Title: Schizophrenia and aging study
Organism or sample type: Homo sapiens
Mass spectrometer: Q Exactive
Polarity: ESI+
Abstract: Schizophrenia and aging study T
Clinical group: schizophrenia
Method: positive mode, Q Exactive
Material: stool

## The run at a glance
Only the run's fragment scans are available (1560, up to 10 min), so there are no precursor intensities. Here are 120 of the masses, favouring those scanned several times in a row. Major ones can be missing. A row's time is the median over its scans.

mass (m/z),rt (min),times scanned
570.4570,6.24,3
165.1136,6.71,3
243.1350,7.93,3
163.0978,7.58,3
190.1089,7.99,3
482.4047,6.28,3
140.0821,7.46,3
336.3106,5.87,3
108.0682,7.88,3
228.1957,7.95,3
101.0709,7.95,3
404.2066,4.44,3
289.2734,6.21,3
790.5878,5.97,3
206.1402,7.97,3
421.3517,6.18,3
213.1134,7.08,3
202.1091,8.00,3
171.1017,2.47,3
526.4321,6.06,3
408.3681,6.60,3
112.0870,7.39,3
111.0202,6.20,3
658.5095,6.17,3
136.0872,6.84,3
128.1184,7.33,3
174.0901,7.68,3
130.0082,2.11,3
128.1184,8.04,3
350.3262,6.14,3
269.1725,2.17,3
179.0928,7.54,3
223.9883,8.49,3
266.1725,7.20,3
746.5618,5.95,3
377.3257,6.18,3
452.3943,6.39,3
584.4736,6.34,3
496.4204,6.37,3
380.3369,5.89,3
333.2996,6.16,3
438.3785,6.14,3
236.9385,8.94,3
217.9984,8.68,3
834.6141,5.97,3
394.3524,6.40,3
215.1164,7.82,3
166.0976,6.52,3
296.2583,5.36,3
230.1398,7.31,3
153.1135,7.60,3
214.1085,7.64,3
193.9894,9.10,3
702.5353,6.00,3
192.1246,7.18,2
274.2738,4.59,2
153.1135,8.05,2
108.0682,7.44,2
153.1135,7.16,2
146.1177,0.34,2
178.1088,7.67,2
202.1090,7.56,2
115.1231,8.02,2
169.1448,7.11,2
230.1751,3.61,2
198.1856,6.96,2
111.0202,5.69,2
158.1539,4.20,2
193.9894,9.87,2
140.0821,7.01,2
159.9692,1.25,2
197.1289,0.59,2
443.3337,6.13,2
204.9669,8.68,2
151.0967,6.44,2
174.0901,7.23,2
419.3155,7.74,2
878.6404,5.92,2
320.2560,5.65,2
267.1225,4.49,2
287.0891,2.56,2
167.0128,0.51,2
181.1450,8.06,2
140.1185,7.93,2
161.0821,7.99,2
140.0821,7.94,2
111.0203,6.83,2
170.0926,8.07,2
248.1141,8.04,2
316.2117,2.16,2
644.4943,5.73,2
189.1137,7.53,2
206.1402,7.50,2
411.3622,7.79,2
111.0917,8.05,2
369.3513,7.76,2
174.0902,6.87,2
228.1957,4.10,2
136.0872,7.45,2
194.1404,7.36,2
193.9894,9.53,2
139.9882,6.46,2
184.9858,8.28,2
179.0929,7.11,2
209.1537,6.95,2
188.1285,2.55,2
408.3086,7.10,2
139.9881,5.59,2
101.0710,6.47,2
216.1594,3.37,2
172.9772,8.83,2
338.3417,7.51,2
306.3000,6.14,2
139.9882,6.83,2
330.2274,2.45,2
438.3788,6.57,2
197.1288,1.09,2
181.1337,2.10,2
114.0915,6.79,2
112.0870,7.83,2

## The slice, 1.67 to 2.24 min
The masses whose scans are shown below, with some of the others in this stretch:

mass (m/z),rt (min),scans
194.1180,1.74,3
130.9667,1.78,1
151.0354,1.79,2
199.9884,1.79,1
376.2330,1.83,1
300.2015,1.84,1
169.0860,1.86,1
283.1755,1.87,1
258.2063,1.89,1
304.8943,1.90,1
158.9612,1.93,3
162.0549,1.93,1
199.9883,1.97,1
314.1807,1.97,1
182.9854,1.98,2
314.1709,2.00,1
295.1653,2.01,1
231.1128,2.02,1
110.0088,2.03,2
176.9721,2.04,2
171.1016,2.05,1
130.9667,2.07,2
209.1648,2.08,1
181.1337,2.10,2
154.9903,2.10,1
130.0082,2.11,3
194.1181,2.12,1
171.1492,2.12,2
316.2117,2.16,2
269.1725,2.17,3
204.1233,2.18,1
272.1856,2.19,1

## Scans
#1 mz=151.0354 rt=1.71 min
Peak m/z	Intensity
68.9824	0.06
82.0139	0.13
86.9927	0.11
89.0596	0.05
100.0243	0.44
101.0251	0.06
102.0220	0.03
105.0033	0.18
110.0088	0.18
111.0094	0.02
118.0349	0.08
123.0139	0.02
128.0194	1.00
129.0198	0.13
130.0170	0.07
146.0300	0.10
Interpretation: Reads as magnesium adduct ion (MgC5H7N2O2+). (p = 0.79)

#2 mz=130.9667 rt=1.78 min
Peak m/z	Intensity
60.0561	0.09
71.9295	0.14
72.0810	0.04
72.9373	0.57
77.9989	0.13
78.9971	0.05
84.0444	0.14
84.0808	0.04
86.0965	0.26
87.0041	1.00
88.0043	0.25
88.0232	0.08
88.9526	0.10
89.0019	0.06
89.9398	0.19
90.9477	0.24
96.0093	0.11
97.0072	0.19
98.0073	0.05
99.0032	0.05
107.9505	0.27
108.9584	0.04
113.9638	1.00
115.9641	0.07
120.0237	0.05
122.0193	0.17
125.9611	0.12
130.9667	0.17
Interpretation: Reads as iron adduct ion (FeC2H5NO2+). (p = 0.97)

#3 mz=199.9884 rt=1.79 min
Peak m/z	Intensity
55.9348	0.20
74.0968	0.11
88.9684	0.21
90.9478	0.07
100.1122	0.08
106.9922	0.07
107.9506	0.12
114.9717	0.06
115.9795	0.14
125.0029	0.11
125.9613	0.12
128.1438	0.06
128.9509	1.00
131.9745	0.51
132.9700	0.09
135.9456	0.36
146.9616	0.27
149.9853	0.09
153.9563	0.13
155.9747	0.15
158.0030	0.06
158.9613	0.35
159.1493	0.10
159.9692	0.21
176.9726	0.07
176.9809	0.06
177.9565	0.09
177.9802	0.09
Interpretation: Likely inorganic or metal-containing ion. (p = 0.80)

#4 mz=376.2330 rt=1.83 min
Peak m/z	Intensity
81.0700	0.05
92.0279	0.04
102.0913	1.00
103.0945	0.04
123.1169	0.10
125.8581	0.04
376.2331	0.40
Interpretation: Best ion formula, uncertain: C18H34NO7+. (p = 0.58).
Annotated peaks: m/z 376.2331 precursor; m/z 123.1169 C9H15+; m/z 102.0913 C5H12NO+; m/z 81.0700 C6H9+

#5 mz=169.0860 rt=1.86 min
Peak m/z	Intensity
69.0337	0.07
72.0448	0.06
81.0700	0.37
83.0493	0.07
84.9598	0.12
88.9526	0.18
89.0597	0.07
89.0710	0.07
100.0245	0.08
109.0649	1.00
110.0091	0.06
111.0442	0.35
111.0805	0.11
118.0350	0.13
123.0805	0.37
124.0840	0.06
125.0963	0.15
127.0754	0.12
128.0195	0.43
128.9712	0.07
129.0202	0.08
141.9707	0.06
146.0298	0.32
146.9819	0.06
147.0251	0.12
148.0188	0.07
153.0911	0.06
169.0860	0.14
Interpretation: C9H13O3+; most likely C9H12O3 as [M+H]+. No structure assigned. (p = 0.87).
Annotated peaks: m/z 169.0860 precursor; m/z 127.0754 C7H11O2+; m/z 125.0963 C8H13O+; m/z 123.0805 C8H11O+; m/z 111.0805 C7H11O+; m/z 111.0442 C6H7O2+; m/z 109.0649 C7H9O+; m/z 89.0597 C4H9O2+; m/z 83.0493 C5H7O+; m/z 81.0700 C6H9+; m/z 69.0337 C4H5O+
Structure candidates for C9H12O3 [M+H]+, most likely first: 3,5-dimethyl-5-(2-oxopropyl)furan-2-one, CC(=O)CC1(C)C=C(C)C(=O)O1: 0.19; 3-methyl-2-(3-oxobutyl)-2H-furan-5-one, CC(=O)CCC1OC(=O)C=C1C: 0.08; CC(=O)CCC1=C(C)COC1=O (in silico): 0.07; CC(=O)CC1OC(=O)C(C)=C1C (in silico): 0.03; other: 0.63

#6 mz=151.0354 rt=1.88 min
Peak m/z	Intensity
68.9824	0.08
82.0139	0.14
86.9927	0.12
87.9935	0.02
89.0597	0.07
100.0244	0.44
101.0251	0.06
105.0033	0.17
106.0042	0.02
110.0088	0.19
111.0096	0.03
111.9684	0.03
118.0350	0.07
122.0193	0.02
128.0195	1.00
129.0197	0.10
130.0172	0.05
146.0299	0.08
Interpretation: Reads as magnesium adduct ion (MgC5H7N2O2+). (p = 0.79)

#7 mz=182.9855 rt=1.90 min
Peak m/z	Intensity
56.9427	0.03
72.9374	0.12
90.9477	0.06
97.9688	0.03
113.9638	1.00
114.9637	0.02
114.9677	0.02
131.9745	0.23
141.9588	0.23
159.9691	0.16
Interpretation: Likely inorganic or metal-containing ion. (p = 0.80)

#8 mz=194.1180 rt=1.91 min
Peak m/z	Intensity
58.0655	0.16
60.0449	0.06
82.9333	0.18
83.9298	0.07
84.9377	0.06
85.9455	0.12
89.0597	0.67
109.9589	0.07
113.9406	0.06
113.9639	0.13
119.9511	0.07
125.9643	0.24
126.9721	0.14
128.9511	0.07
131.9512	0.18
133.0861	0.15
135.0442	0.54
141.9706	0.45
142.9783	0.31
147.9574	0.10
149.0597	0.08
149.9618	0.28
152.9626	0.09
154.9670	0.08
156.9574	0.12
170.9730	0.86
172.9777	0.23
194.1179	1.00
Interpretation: Best ion formula, uncertain: C11H16NO2+. This scan alone may not settle the call. Much of the strong signal is not assigned to this ion.

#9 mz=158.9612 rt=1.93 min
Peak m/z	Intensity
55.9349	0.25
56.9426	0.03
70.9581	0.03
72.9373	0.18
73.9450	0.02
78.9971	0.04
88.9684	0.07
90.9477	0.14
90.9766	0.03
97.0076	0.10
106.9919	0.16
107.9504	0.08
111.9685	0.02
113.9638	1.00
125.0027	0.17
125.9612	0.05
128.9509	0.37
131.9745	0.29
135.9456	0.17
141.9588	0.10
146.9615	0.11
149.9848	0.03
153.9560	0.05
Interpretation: Likely inorganic or metal-containing ion. (p = 0.80)

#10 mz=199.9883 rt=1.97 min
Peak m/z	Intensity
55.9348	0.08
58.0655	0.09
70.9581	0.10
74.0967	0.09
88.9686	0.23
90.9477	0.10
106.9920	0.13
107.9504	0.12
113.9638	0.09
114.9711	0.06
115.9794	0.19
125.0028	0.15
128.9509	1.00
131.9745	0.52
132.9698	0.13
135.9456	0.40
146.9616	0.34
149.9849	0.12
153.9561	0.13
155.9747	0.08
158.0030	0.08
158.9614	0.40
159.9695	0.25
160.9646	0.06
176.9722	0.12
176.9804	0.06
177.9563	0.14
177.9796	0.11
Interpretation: Likely inorganic or metal-containing ion. (p = 0.80)

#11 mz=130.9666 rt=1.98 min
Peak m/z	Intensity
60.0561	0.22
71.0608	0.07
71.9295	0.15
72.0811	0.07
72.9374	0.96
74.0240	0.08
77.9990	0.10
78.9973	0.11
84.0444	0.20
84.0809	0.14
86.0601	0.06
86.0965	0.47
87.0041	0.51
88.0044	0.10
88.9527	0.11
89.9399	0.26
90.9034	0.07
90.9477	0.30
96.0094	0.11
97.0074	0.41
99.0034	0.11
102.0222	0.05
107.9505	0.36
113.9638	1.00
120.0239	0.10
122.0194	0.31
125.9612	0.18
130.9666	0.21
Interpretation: Reads as iron adduct ion (FeC2H5NO2+). (p = 0.97)

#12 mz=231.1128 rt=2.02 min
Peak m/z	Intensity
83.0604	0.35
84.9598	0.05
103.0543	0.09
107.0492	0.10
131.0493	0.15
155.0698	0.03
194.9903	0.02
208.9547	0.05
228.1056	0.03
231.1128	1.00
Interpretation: C13H15N2O2+; most likely C13H14N2O2 as [M+H]+. No structure assigned. (p = 0.78).
Annotated peaks: m/z 231.1128 precursor; m/z 131.0493 C9H7O+; m/z 107.0492 C7H7O+; m/z 103.0543 C8H7+; m/z 83.0604 C4H7N2+
Structure candidates for C13H14N2O2 [M+H]+, most likely first: 2-(4-methylimidazol-1-yl)-3-phenylpropanoic acid, Cc1cn(C(Cc2ccccc2)C(=O)O)cn1: 0.41; 2-(5-methylimidazol-1-yl)-3-phenylpropanoic acid, Cc1cncn1C(Cc1ccccc1)C(=O)O: 0.11; 2-(2-methylimidazol-1-yl)-3-phenylpropanoic acid, Cc1nccn1C(Cc1ccccc1)C(=O)O: 0.07; other: 0.41

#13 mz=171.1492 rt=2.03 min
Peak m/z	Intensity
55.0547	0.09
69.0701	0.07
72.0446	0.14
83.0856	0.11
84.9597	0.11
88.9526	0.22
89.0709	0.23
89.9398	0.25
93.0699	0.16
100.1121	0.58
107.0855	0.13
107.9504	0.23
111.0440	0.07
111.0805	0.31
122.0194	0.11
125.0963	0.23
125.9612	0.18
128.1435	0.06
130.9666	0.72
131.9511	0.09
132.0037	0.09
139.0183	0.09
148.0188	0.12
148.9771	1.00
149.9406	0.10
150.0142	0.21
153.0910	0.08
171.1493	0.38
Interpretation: C9H19N2O+; most likely C9H18N2O as [M+H]+. No structure assigned. Much of the strong signal is not assigned to this ion.

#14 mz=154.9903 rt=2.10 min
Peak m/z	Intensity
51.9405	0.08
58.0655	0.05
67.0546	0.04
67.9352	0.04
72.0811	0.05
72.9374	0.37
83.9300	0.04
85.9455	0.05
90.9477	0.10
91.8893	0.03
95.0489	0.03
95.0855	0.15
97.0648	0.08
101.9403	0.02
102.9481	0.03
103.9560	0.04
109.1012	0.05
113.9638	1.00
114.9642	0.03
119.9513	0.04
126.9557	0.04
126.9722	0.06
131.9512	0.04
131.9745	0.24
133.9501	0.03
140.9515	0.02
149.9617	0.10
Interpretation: Likely inorganic or metal-containing ion. (p = 0.80)

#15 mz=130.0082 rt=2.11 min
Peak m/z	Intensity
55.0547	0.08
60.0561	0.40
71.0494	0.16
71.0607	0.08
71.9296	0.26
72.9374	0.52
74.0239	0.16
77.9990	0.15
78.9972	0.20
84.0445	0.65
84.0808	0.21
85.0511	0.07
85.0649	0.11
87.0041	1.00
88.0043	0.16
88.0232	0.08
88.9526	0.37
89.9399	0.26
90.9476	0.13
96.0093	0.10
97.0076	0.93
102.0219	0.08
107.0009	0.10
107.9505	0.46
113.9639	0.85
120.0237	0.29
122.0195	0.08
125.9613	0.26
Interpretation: No confident match or formula.

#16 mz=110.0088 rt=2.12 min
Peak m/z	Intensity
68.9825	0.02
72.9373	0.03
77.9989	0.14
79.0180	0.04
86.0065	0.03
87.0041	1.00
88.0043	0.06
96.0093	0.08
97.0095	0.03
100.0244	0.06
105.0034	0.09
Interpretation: Reads as magnesium adduct ion (MgC3H4NO2+). (p = 0.94)

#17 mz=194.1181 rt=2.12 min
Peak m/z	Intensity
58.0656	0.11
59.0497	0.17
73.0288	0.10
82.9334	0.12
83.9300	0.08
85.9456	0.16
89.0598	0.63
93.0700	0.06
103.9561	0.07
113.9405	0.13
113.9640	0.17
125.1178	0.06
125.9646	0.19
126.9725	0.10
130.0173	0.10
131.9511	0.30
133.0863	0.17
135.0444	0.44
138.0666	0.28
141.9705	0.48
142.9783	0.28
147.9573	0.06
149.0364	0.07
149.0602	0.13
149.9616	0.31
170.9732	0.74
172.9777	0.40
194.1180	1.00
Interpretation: Precursor loses C2H7N to 149.0602, C3H9N to 135.0444. Small ions: 138.0666 C6H8N3O+, 93.0700 C7H9+, 89.0598 C4H9O2+, 73.0288 C3H5O2+, 59.0497 C3H7O+, 58.0656 C3H8N+. Possible markers: 89.0598 (polyethylene glycol unit).

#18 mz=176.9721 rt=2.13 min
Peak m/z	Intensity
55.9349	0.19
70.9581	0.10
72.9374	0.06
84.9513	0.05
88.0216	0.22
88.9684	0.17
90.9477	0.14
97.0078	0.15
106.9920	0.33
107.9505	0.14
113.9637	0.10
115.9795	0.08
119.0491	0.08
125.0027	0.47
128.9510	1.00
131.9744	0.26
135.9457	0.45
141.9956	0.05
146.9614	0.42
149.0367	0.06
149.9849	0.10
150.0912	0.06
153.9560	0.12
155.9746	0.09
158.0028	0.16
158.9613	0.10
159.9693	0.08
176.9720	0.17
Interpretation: Likely inorganic or metal-containing ion. (p = 0.80)

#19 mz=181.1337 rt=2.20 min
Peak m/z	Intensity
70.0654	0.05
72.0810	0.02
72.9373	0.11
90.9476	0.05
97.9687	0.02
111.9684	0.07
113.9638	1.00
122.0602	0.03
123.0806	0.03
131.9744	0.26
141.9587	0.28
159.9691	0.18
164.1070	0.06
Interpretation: The ion is C10H17N2O+. Possibly formed in the source. Much of the strong signal is not assigned to this ion.

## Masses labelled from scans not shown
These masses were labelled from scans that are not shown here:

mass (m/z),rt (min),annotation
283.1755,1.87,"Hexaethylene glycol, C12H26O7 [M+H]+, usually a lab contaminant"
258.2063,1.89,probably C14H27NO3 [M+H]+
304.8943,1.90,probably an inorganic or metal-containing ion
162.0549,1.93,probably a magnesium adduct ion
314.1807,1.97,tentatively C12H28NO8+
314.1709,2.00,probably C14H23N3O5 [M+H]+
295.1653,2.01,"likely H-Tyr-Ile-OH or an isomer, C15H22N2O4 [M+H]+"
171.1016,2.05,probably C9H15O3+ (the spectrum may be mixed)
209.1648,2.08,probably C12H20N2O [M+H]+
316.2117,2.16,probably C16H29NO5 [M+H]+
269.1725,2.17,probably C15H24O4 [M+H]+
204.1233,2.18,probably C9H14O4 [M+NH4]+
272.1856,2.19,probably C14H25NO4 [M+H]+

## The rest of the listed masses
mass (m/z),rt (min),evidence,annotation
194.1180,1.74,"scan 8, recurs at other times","tentatively C11H16NO2+ (the spectrum may be mixed) (perhaps background, or a peak's tail)"
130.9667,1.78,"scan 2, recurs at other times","probably an iron adduct ion (perhaps background, or a peak's tail)"
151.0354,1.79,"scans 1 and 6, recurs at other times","probably a magnesium adduct ion (perhaps background, or a peak's tail)"
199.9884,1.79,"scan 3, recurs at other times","probably an inorganic or metal-containing ion (perhaps background, or a peak's tail)"
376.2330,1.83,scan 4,tentatively C18H34NO7+
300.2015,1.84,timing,"probably [M+NH4]+ of the molecule that gives 283.1755 (Hexaethylene glycol), usually a lab contaminant"
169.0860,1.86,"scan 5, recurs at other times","probably C9H12O3 [M+H]+ (perhaps background, or a peak's tail)"
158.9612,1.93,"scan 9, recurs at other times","probably an inorganic or metal-containing ion (perhaps background, or a peak's tail)"
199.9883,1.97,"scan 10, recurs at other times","probably an inorganic or metal-containing ion (perhaps background, or a peak's tail)"
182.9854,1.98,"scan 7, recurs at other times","probably an inorganic or metal-containing ion (perhaps background, or a peak's tail)"
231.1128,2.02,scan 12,probably C13H14N2O2 [M+H]+
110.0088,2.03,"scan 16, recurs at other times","probably a magnesium adduct ion (perhaps background, or a peak's tail)"
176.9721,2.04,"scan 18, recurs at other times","probably an inorganic or metal-containing ion (perhaps background, or a peak's tail)"
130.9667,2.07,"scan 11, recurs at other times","probably an iron adduct ion (perhaps background, or a peak's tail)"
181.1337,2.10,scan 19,probably C10H17N2O+ (the spectrum may be mixed)
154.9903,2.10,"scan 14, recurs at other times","probably an inorganic or metal-containing ion (perhaps background, or a peak's tail)"
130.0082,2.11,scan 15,not assigned
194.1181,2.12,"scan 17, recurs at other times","not assigned (perhaps background, or a peak's tail)"
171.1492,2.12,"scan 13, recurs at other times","probably C9H18N2O [M+H]+ (the spectrum may be mixed) (perhaps background, or a peak's tail)"

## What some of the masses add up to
- At 1.87 min, 2 masses probably come from one molecule, Hexaethylene glycol (C12H26O7), usually a lab contaminant: 283.1755 [M+H]+ and 300.2015 [M+NH4]+.